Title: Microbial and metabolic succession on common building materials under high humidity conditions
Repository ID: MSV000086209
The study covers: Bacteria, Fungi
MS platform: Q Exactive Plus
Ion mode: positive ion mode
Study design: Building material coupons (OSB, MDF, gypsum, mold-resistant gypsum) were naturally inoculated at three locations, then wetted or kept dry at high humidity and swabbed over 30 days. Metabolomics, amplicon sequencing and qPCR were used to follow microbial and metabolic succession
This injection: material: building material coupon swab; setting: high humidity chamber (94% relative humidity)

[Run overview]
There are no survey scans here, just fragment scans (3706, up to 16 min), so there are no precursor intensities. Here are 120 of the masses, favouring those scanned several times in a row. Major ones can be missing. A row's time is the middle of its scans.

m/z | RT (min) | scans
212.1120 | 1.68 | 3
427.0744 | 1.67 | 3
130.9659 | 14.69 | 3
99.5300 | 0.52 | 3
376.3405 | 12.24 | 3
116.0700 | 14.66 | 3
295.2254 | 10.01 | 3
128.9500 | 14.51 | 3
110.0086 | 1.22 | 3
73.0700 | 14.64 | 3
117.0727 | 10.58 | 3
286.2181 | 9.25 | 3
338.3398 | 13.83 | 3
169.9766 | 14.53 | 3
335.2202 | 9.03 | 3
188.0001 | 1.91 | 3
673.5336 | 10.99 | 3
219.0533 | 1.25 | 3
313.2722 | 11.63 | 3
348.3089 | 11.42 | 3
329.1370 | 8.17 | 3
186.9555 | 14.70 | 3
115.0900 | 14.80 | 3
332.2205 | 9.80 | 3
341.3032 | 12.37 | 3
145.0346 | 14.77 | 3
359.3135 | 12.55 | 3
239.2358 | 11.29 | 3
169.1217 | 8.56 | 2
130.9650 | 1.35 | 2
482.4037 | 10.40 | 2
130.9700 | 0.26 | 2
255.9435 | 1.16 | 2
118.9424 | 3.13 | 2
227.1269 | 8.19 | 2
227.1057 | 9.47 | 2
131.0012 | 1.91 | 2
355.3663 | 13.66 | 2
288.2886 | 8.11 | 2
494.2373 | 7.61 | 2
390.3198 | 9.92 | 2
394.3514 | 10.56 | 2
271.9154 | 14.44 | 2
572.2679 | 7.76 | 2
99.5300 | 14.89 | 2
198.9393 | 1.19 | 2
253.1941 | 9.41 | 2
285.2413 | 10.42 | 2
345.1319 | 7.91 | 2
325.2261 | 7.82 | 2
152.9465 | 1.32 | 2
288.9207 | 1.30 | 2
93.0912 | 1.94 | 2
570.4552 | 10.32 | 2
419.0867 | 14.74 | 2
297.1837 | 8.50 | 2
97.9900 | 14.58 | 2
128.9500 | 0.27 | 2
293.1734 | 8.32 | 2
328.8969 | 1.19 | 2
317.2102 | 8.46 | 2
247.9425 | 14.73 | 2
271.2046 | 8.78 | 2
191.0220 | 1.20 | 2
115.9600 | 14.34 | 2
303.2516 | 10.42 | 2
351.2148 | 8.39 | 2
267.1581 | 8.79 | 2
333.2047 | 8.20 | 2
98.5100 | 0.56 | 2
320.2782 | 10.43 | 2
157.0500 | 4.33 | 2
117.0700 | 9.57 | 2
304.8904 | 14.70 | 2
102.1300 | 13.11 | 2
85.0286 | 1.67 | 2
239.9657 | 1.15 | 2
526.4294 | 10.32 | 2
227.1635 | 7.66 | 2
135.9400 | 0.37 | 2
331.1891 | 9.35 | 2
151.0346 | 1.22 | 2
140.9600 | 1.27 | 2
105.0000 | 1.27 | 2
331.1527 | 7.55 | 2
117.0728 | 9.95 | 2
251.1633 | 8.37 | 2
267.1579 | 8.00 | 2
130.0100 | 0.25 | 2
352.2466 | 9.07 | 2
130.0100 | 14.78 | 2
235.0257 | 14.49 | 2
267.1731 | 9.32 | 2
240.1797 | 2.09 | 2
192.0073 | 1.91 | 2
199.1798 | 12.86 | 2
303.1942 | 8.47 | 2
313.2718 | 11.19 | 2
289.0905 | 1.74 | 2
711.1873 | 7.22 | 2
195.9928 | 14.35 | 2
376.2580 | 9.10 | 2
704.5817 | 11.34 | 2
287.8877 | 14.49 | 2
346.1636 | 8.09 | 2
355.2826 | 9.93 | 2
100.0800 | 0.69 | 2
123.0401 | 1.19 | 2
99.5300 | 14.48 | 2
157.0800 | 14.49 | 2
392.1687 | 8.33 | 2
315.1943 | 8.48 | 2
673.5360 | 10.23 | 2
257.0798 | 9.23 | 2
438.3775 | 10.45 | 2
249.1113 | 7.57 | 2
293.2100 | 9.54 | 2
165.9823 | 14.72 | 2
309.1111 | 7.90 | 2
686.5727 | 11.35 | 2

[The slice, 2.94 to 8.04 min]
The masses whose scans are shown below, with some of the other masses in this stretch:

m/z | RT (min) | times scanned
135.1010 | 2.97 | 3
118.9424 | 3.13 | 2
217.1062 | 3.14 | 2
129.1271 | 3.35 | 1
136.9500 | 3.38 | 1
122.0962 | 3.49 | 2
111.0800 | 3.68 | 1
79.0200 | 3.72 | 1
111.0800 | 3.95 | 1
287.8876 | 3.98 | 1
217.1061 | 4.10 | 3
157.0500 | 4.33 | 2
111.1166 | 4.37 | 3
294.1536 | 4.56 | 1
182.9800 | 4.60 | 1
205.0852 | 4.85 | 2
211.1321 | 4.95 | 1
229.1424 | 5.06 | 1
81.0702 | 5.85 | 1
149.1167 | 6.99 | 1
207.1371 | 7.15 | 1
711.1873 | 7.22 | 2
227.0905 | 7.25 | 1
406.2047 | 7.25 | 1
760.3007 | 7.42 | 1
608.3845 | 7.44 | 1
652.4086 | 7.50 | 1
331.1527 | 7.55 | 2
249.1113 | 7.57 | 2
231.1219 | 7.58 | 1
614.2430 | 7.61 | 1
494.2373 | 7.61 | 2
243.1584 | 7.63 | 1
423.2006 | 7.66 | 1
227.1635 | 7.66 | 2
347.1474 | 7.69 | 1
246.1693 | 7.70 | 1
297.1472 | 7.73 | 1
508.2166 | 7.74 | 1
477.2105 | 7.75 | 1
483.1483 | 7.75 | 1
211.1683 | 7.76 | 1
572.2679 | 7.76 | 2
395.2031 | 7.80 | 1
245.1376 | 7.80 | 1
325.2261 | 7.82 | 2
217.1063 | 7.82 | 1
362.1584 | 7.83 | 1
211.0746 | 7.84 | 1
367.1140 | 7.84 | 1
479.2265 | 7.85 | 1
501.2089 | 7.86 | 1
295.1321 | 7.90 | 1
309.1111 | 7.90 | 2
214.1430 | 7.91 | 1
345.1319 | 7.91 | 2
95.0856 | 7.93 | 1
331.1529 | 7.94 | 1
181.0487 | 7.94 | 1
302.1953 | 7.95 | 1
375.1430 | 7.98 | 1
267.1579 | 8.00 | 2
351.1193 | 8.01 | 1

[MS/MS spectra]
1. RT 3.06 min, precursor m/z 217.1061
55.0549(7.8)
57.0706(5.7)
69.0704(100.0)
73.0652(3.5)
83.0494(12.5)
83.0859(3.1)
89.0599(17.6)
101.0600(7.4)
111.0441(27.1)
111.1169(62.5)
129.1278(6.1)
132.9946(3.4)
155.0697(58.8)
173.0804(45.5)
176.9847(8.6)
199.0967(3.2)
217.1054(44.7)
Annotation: C10H17O5+; most likely C10H16O5 as [M+H]+. No structure assigned.
Peaks:
- 55.0549 C4H7+
- 57.0706 C4H9+
- 69.0704 C5H9+
- 83.0494 C5H7O+
- 89.0599 C4H9O2+
- 101.0600 C5H9O2+
- 111.0441 C6H7O2+
- 111.1169 C8H15+
- 129.1278 C8H17O+ loss of C2O4
- 155.0697 C8H11O3+ loss of C2H6O2
- 173.0804 C8H13O4+ loss of C2H4O
- 217.1054 C10H17O5+ (precursor)

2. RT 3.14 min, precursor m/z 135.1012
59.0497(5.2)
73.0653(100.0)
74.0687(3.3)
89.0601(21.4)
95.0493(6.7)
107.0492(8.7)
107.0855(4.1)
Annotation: Ion formula C6H15O3+; adduct and structure open.
Peaks:
- 59.0497 C3H7O+ loss of C3H8O2
- 73.0653 C4H9O+ loss of C2H6O2
- 89.0601 C4H9O2+ loss of C2H6O

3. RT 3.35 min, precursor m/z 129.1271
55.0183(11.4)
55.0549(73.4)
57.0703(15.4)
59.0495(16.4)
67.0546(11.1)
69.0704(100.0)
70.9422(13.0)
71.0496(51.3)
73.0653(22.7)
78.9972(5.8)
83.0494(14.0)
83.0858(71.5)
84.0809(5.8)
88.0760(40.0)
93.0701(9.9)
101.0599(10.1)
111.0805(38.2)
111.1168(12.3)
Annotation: C8H17O+; most likely C8H16O as [M+H]+. No structure assigned.
Peaks:
- 55.0549 C4H7+ loss of C4H10O
- 57.0703 C4H9+ loss of C4H8O
- 59.0495 C3H7O+ loss of C5H10
- 67.0546 C5H7+
- 69.0704 C5H9+ loss of C3H8O
- 71.0496 C4H7O+ loss of C4H10
- 73.0653 C4H9O+ loss of C4H8
- 83.0858 C6H11+ loss of C2H6O
- 111.1168 C8H15+ loss of H2O
Structure candidates for C8H16O [M+H]+, most likely first:
- 1-Octen-3-ol, C=CC(O)CCCCC: 0.10
- 3,4-dimethylhexanal, CCC(C)C(C)CC=O: 0.03
- not listed: 0.87

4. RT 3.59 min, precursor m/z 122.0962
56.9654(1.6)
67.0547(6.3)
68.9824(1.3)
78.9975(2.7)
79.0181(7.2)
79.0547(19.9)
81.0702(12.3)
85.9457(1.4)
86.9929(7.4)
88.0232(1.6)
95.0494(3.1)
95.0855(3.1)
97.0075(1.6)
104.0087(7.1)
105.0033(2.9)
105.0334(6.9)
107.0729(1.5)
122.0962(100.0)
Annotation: Ion formula C8H12N+; adduct and structure open.
Peaks:
- 67.0547 C5H7+ loss of C3H5N
- 79.0547 C6H7+ loss of C2H5N
- 81.0702 C6H9+ loss of C2H3N
- 95.0855 C7H11+ loss of HCN
- 122.0962 C8H12N+ (precursor)

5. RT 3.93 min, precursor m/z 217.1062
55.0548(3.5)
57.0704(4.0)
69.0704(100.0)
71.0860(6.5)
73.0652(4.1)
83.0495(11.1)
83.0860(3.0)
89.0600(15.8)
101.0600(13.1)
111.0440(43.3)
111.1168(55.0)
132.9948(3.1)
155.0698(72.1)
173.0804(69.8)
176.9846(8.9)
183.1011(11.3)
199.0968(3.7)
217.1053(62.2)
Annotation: C10H17O5+; most likely C10H16O5 as [M+H]+. No structure assigned.
Peaks:
- 69.0704 C5H9+
- 71.0860 C5H11+
- 73.0652 C4H9O+
- 83.0495 C5H7O+
- 89.0600 C4H9O2+
- 101.0600 C5H9O2+
- 111.0440 C6H7O2+
- 111.1168 C8H15+
- 155.0698 C8H11O3+ loss of C2H6O2
- 173.0804 C8H13O4+ loss of C2H4O
- 217.1053 C10H17O5+ (precursor)

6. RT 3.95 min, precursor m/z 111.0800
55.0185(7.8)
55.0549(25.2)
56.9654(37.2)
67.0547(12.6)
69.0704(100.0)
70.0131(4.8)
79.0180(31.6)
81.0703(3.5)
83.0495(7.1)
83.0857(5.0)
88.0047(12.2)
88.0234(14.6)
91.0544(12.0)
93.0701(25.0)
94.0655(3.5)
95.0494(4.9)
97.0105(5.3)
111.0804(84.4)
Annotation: Ion formula C7H11O+; adduct and structure open.
Peaks:
- 55.0185 C3H3O+ loss of C4H8
- 55.0549 C4H7+ loss of C3H4O
- 67.0547 C5H7+ loss of C2H4O
- 69.0704 C5H9+ loss of C2H2O
- 83.0495 C5H7O+ loss of C2H4
- 83.0857 C6H11+ loss of CO
- 93.0701 C7H9+ loss of H2O
- 95.0494 C6H7O+ loss of CH4
- 111.0804 C7H11O+ (precursor)

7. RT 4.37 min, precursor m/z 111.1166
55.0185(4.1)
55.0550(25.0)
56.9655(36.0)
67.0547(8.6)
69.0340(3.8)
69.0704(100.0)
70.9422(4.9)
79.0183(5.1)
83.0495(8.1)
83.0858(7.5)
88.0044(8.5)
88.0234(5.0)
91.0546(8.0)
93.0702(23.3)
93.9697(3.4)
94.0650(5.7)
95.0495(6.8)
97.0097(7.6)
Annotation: Ion formula C8H15+; adduct and structure open.
Peaks:
- 55.0550 C4H7+ loss of C4H8
- 67.0547 C5H7+ loss of C3H8
- 69.0704 C5H9+ loss of C3H6
- 83.0858 C6H11+ loss of C2H4

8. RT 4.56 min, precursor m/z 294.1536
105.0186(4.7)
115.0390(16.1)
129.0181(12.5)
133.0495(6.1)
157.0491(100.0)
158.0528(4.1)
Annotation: Level 2: Triethyl citrate | C12H20O7 | [M+NH4]+ | CCOC(=O)CC(O)(CC(=O)OCC)C(=O)OCC.
Peaks:
- 105.0186 C3H5O4+
- 115.0390 C5H7O3+
- 129.0181 C5H5O4+
- 133.0495 C5H9O4+
- 157.0491 C7H9O4+

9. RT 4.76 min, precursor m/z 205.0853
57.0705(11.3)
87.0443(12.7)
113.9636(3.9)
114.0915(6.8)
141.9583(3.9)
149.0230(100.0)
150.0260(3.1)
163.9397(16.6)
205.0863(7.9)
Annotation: Ion formula C12H13O3+; adduct and structure open.
Peaks:
- 57.0705 C4H9+
- 87.0443 C4H7O2+
- 149.0230 C8H5O3+ loss of C4H8
- 205.0863 C12H13O3+ (precursor)

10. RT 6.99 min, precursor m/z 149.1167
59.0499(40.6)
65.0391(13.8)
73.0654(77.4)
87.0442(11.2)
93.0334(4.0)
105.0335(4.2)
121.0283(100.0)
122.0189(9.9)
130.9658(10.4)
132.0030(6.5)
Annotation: Tentative composition C7H17O3+. This ion alone may not settle the call.
Peaks:
- 59.0499 C3H7O+ loss of C4H10O2
- 65.0391 C5H5+
- 73.0654 C4H9O+ loss of C3H8O2
- 87.0442 C4H7O2+

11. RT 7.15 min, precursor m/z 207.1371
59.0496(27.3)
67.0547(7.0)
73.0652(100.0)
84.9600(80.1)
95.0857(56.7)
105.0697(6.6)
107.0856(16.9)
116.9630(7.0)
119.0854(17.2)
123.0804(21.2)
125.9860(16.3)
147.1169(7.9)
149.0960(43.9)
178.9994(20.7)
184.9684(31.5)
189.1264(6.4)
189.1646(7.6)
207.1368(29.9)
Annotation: Ion formula C13H19O2+; adduct and structure open.
Peaks:
- 59.0496 C3H7O+
- 67.0547 C5H7+
- 73.0652 C4H9O+
- 95.0857 C7H11+
- 105.0697 C8H9+
- 107.0856 C8H11+
- 119.0854 C9H11+ loss of C4H8O2
- 123.0804 C8H11O+ loss of C5H8O
- 147.1169 C11H15+ loss of C2H4O2
- 149.0960 C10H13O+ loss of C3H6O
- 189.1264 C13H17O+ loss of H2O
- 207.1368 C13H19O2+ (precursor)

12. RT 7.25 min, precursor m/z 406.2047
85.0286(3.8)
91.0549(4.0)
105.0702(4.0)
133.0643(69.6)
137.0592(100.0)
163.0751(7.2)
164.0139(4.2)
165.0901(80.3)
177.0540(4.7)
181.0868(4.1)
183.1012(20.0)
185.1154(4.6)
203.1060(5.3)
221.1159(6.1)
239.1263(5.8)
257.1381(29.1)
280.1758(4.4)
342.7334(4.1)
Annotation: C18H32NO9+; most likely C18H28O9 as [M+NH4]+. No structure assigned.
Peaks:
- 91.0549 C7H7+
- 105.0702 C8H9+
- 133.0643 C9H9O+
- 137.0592 C8H9O2+
- 163.0751 C10H11O2+
- 165.0901 C10H13O2+
- 177.0540 C10H9O3+
- 183.1012 C10H15O3+
- 203.1060 C13H15O2+
- 221.1159 C13H17O3+
- 239.1263 C13H19O4+
- 257.1381 C13H21O5+
- 280.1758 C12H26NO6+
Structure candidates for C18H28O9 [M+NH4]+, most likely first:
- COc1cc(CCCO)ccc1OC(CO)COC1OCC(O)C(O)C1O: 0.48
- not listed: 0.52

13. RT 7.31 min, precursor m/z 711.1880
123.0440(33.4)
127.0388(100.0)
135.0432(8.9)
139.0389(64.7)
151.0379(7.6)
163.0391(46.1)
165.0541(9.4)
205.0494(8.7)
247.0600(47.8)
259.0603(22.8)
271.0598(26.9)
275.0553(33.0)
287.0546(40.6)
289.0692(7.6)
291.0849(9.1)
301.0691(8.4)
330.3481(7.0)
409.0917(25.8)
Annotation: C35H35O16+; most likely C35H34O16 as [M+H]+. No structure assigned. Likely class: Flavonoids.
Peaks:
- 123.0440 C7H7O2+
- 127.0388 C6H7O3+
- 135.0432 C8H7O2+
- 139.0389 C7H7O3+
- 151.0379 C8H7O3+
- 163.0391 C9H7O3+
- 165.0541 C9H9O3+
- 205.0494 C11H9O4+
- 247.0600 C13H11O5+
- 259.0603 C14H11O5+
- 271.0598 C15H11O5+
- 275.0553 C14H11O6+
- 287.0546 C15H11O6+
- 289.0692 C15H13O6+
- 291.0849 C15H15O6+
- 301.0691 C16H13O6+
- 409.0917 C22H17O8+
Structure candidates for C35H34O16 [M+H]+, most likely first:
- Oc1cc(O)c2c(c1)OC(c1ccc(O)c(O)c1)C(OC1OCC(O)C(O)C1O)C2c1c(O)cc(O)c2c1OC(c1ccc(O)c(O)c1)C(O)C2 (in silico): 0.16
- Oc1cc(O)c2c(c1)OC(c1ccc(O)c(O)c1)C(O)C2c1c(OC2OCC(O)C(O)C2O)cc(O)c2c1OC(c1ccc(O)c(O)c1)C(O)C2: 0.06
- not listed: 0.78

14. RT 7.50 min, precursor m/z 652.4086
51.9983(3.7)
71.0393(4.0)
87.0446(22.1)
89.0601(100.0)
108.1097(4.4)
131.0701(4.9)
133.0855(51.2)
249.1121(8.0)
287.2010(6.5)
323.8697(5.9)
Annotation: Likely HO-PEG14-OH, OCCOCCOCCOCCOCCOCCOCCOCCOCCOCCOCCOCCOCCOCCO (C28H58O15, [M+NH4]+). Likely class: Organooxygen compounds.
Peaks:
- 87.0446 C4H7O2+
- 89.0601 C4H9O2+
- 131.0701 C6H11O3+
- 133.0855 C6H13O3+
- 249.1121 C14H17O4+
- 287.2010 C19H27O2+
Structure candidates for C28H58O15 [M+NH4]+, most likely first:
- HO-PEG14-OH, OCCOCCOCCOCCOCCOCCOCCOCCOCCOCCOCCOCCOCCOCCO: 0.84
- not listed: 0.16

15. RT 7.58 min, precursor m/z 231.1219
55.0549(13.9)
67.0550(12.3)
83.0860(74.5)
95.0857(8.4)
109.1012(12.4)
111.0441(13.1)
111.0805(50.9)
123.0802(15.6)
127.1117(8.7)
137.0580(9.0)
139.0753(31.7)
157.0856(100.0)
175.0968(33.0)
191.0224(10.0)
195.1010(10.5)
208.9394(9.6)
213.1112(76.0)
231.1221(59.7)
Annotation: Ion formula C11H19O5+; adduct and structure open.
Peaks:
- 55.0549 C4H7+
- 67.0550 C5H7+
- 83.0860 C6H11+
- 95.0857 C7H11+
- 109.1012 C8H13+
- 111.0441 C6H7O2+
- 111.0805 C7H11O+
- 123.0802 C8H11O+
- 127.1117 C8H15O+
- 139.0753 C8H11O2+ loss of C3H8O3
- 157.0856 C8H13O3+ loss of C3H6O2
- 175.0968 C8H15O4+ loss of C3H4O
- 195.1010 C11H15O3+ loss of 2 H2O
- 213.1112 C11H17O4+ loss of H2O
- 231.1221 C11H19O5+ (precursor)
Structure candidates for C11H18O5 [M+H]+, most likely first:
- 8-(oxiran-2-ylmethoxy)-8-oxooctanoic acid, O=C(O)CCCCCCC(=O)OCC1CO1: 0.15
- not listed: 0.85

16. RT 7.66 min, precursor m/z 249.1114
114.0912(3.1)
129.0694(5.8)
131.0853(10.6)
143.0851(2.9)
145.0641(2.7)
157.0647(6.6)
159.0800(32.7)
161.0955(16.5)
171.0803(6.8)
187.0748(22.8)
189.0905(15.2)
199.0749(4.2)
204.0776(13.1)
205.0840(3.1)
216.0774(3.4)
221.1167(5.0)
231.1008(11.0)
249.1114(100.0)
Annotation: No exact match. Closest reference: 1-[3-hydroxy-2-(2-hydroxypropan-2-yl)-2,3-dihydro-1-benzofuran-5-yl]ethanone, CC(=O)c1ccc2c(c1)C(O)C(C(C)(C)O)O2 ([M+H-H2O]+ 219.1016), shifted by +30.0106 (+CH2O). 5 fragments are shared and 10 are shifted. That gives C14H17O4+. The link is tentative.
Peaks:
- 129.0694 C10H9+
- 131.0853 C10H11+
- 145.0641 C10H9O+
- 157.0647 C11H9O+ loss of C3H8O3
- 159.0800 C11H11O+ loss of C3H6O3
- 161.0955 C11H13O+ loss of C3H4O3
- 171.0803 C12H11O+ loss of C2H6O3
- 187.0748 C12H11O2+ loss of C2H6O2
- 189.0905 C12H13O2+ loss of C2H4O2
- 199.0749 C13H11O2+
- 204.0776 C12H12O3+•
- 216.0774 C13H12O3+•
- 231.1008 C14H15O3+ loss of H2O
- 249.1114 C14H17O4+ (precursor)

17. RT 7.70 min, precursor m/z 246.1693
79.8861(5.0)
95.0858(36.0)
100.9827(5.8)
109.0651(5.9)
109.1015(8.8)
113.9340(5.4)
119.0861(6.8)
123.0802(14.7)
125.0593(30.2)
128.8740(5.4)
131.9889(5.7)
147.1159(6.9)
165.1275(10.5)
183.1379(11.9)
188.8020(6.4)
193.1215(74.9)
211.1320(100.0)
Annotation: Ion formula C12H24NO4+; adduct and structure open.
Peaks:
- 95.0858 C7H11+
- 109.0651 C7H9O+
- 109.1015 C8H13+
- 119.0861 C9H11+
- 123.0802 C8H11O+
- 125.0593 C7H9O2+
- 147.1159 C11H15+
- 165.1275 C11H17O+
- 183.1379 C11H19O2+ loss of CH5NO2
- 193.1215 C12H17O2+ loss of 2 H2O + NH3
- 211.1320 C12H19O3+ loss of H2O + NH3

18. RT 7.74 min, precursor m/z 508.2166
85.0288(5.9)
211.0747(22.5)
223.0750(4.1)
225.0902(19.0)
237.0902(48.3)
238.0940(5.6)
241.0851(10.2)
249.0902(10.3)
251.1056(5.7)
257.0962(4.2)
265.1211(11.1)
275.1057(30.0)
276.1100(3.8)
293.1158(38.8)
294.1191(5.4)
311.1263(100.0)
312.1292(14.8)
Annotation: C25H34NO10+; most likely C25H30O10 as [M+NH4]+. No structure assigned. Likely class: Diarylheptanoids.
Peaks:
- 85.0288 C4H5O2+
- 211.0747 C14H11O2+
- 223.0750 C15H11O2+
- 225.0902 C15H13O2+
- 237.0902 C16H13O2+
- 241.0851 C15H13O3+
- 249.0902 C17H13O2+
- 251.1056 C17H15O2+
- 257.0962 C19H13O+
- 265.1211 C18H17O2+
- 275.1057 C19H15O2+
- 311.1263 C19H19O4+

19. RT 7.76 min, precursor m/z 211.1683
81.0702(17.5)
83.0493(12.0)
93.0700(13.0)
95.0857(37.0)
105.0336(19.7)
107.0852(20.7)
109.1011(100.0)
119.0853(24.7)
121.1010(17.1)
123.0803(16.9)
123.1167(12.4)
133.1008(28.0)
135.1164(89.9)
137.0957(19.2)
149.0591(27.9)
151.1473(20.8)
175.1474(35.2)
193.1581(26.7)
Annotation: Ion formula C13H23O2+; adduct and structure open.
Peaks:
- 81.0702 C6H9+
- 83.0493 C5H7O+
- 93.0700 C7H9+
- 95.0857 C7H11+
- 107.0852 C8H11+
- 109.1011 C8H13+
- 121.1010 C9H13+ loss of C4H10O2
- 123.0803 C8H11O+ loss of C5H12O
- 123.1167 C9H15+ loss of C4H8O2
- 133.1008 C10H13+
- 135.1164 C10H15+ loss of C3H8O2
- 137.0957 C9H13O+ loss of C4H10O
- 151.1473 C11H19+ loss of C2H4O2
- 175.1474 C13H19+ loss of 2 H2O
- 193.1581 C13H21O+ loss of H2O

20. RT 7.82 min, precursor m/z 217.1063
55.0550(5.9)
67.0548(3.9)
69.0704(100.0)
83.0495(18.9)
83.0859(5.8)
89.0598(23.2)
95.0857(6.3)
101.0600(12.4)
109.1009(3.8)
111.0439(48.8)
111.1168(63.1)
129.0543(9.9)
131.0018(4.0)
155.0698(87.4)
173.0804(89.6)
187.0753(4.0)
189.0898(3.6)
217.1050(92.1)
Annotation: Level 4: C9H14N4O | [M+Na]+.
Peaks:
- 55.0550 C4H7+
- 69.0704 C5H9+
- 83.0495 C5H7O+
- 83.0859 C6H11+
- 95.0857 C7H11+
- 217.1050 C9H14N4NaO+ (precursor)

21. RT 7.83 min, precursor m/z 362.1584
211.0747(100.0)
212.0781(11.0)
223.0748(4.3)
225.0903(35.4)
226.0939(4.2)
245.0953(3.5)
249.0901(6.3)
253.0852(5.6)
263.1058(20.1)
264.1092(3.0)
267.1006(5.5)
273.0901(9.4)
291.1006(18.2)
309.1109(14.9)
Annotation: C19H24NO6+; most likely C19H20O6 as [M+NH4]+. No structure assigned.
Peaks:
- 211.0747 C14H11O2+
- 225.0903 C15H13O2+
- 249.0901 C17H13O2+
- 253.0852 C16H13O3+
- 263.1058 C18H15O2+
- 267.1006 C17H15O3+
- 273.0901 C19H13O2+
- 291.1006 C19H15O3+
- 309.1109 C19H17O4+ loss of 2 H2O + NH3
Structure candidates for C19H20O6 [M+NH4]+, most likely first:
- carpinontriol B, O=C1CCc2ccc(O)c(c2)-c2cc(ccc2O)CC(O)C(O)C1O: 0.18
- Carpinontriol A, O=C1CC(O)C(O)Cc2ccc(O)c(c2)-c2cc(ccc2O)CC1O: 0.08
- O=C1CC(O)Cc2ccc(O)c(c2)-c2cc(ccc2O)CC(O)C1O: 0.08
- not listed: 0.66

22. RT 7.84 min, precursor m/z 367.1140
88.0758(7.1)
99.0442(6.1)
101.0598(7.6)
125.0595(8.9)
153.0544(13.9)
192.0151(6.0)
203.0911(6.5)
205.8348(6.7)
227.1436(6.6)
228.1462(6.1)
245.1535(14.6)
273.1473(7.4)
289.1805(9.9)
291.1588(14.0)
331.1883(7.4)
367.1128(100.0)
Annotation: Comes out with scan 21, and the two masses fit one molecule, C19H20O6, as [M+NH4]+ there and [M+Na]+ here. That would make the ion C19H20NaO6+.

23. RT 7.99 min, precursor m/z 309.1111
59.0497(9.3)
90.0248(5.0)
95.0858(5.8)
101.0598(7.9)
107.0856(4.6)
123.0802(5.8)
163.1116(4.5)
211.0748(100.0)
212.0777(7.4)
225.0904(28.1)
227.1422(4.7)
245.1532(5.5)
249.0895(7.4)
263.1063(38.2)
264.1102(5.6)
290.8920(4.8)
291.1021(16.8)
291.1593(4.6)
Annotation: Elutes with scan 21, and together they fit one molecule, C19H20O6, as [M+NH4]+ there and [M+H-2H2O]+ here. So this ion is probably C19H17O4+.
Peaks:
- 59.0497 C3H7O+
- 95.0858 C7H11+
- 101.0598 C5H9O2+
- 107.0856 C8H11+
- 123.0802 C8H11O+
- 211.0748 C14H11O2+ loss of C5H6O2
- 225.0904 C15H13O2+ loss of C4H4O2
- 249.0895 C17H13O2+ loss of C2H4O2
- 263.1063 C18H15O2+ loss of CH2O2
- 291.1021 C19H15O3+ loss of H2O

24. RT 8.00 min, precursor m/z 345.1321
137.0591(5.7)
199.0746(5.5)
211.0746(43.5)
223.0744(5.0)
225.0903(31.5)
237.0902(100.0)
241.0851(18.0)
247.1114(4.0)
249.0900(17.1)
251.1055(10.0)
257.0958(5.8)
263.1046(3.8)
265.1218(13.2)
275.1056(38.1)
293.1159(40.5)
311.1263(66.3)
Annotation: Appears at about the same time as scan 21, and together they fit one molecule, C19H20O6, as [M+NH4]+ there and [M+H]+ here. The ion is then C19H21O6+.
Peaks:
- 137.0591 C8H9O2+
- 199.0746 C13H11O2+
- 211.0746 C14H11O2+
- 223.0744 C15H11O2+
- 225.0903 C15H13O2+
- 237.0902 C16H13O2+
- 241.0851 C15H13O3+
- 249.0900 C17H13O2+
- 251.1055 C17H15O2+ loss of C2H6O4
- 265.1218 C18H17O2+ loss of CH4O4
Structure candidates for C19H20O6 [M+H]+, most likely first:
- Carpinontriol A, O=C1CC(O)C(O)Cc2ccc(O)c(c2)-c2cc(ccc2O)CC1O: 0.21
- carpinontriol B, O=C1CCc2ccc(O)c(c2)-c2cc(ccc2O)CC(O)C(O)C1O: 0.15
- O=C1CC(O)Cc2ccc(O)c(c2)-c2cc(ccc2O)CC(O)C1O: 0.12
- not listed: 0.52

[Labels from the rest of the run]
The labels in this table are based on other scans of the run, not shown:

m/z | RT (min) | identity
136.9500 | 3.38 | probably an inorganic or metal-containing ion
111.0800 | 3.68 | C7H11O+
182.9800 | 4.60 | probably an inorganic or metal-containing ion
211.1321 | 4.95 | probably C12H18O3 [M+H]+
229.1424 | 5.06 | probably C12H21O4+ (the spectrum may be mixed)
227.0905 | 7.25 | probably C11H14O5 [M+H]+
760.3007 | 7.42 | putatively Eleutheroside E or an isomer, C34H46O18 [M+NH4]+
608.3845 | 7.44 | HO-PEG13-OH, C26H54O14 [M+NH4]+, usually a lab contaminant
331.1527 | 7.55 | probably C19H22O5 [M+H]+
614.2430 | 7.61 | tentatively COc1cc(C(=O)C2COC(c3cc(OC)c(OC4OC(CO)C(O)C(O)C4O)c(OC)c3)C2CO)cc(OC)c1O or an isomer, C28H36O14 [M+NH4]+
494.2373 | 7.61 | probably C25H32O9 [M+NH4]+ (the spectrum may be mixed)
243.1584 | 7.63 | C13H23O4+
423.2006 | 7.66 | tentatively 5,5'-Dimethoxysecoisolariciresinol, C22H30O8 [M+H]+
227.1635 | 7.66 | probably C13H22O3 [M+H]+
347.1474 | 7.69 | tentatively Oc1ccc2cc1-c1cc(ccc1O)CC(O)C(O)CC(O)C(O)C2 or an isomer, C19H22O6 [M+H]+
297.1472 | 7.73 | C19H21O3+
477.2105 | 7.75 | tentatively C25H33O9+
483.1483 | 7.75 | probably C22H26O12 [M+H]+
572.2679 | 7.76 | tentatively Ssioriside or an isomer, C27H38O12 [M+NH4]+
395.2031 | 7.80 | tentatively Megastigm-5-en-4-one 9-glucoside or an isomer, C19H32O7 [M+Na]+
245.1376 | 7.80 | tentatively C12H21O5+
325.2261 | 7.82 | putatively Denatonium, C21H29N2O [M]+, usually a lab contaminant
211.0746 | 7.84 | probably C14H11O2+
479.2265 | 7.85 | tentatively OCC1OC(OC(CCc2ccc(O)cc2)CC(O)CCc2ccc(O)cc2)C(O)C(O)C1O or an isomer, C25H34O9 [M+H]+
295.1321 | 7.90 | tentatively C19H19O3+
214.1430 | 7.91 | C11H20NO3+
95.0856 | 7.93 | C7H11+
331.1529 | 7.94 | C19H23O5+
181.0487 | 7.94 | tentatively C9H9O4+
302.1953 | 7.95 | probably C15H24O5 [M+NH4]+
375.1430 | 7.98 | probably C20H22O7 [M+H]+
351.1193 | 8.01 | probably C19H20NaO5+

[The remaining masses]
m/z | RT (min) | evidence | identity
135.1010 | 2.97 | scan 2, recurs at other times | C6H15O3+ (perhaps background, or a peak's tail)
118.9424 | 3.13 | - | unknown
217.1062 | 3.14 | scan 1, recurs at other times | probably C10H16O5 [M+H]+ (perhaps background, or a peak's tail)
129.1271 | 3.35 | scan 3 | probably C8H16O [M+H]+
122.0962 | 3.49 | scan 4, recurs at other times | C8H12N+ (perhaps background, or a peak's tail)
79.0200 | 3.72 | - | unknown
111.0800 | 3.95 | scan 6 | C7H11O+
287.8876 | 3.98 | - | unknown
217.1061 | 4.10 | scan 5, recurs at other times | probably C10H16O5 [M+H]+ (perhaps background, or a peak's tail)
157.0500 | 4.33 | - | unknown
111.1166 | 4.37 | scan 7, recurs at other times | C8H15+ (perhaps background, or a peak's tail)
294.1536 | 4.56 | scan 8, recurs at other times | putatively Triethyl citrate, C12H20O7 [M+NH4]+, usually a lab contaminant (perhaps background, or a peak's tail)
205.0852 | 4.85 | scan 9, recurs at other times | C12H13O3+ (perhaps background, or a peak's tail)
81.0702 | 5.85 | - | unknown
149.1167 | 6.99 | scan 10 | tentatively C7H17O3+
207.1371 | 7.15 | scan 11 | C13H19O2+
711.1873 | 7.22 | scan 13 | probably C35H34O16 [M+H]+
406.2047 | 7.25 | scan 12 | probably C18H28O9 [M+NH4]+
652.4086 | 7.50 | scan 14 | likely HO-PEG14-OH, C28H58O15 [M+NH4]+, usually a lab contaminant
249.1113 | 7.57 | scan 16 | C14H17O4+
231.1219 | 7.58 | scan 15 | C11H19O5+
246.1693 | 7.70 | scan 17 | C12H24NO4+
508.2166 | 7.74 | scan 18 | probably C25H30O10 [M+NH4]+
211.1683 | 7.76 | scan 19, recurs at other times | C13H23O2+ (perhaps background, or a peak's tail)
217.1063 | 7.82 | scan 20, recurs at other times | probably C9H14N4O [M+Na]+ (perhaps background, or a peak's tail)
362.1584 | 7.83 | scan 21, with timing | probably [M+NH4]+ of the molecule that gives 345.1319 (C19H20O6)
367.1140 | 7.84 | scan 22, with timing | probably [M+Na]+ of the molecule that gives 345.1319 (C19H20O6)
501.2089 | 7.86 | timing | probably [M+Na]+ of the molecule that gives 479.2265 (C25H34O9)
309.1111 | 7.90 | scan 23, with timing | probably [M+H-2H2O]+ of the molecule that gives 345.1319 (C19H20O6)
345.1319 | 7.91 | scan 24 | probably C19H20O6 [M+H]+
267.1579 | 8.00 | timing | probably [M+H-H2O]+ of the molecule that gives 302.1953 (C15H24O5)

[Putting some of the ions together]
- At 7.85 min, 2 masses probably come from one molecule, tentatively OCC1OC(OC(CCc2ccc(O)cc2)CC(O)CCc2ccc(O)cc2)C(O)C(O)C1O or an isomer (C25H34O9): 479.2265 [M+H]+ and 501.2089 [M+Na]+.
- At 7.91 min, 4 masses probably come from one molecule, C19H20O6: 345.1319 [M+H]+, 367.1140 [M+Na]+, 362.1584 [M+NH4]+ and 309.1111 [M+H-2H2O]+.
- At 7.95 min, 2 masses probably come from one molecule, C15H24O5: 302.1953 [M+NH4]+ and 267.1579 [M+H-H2O]+.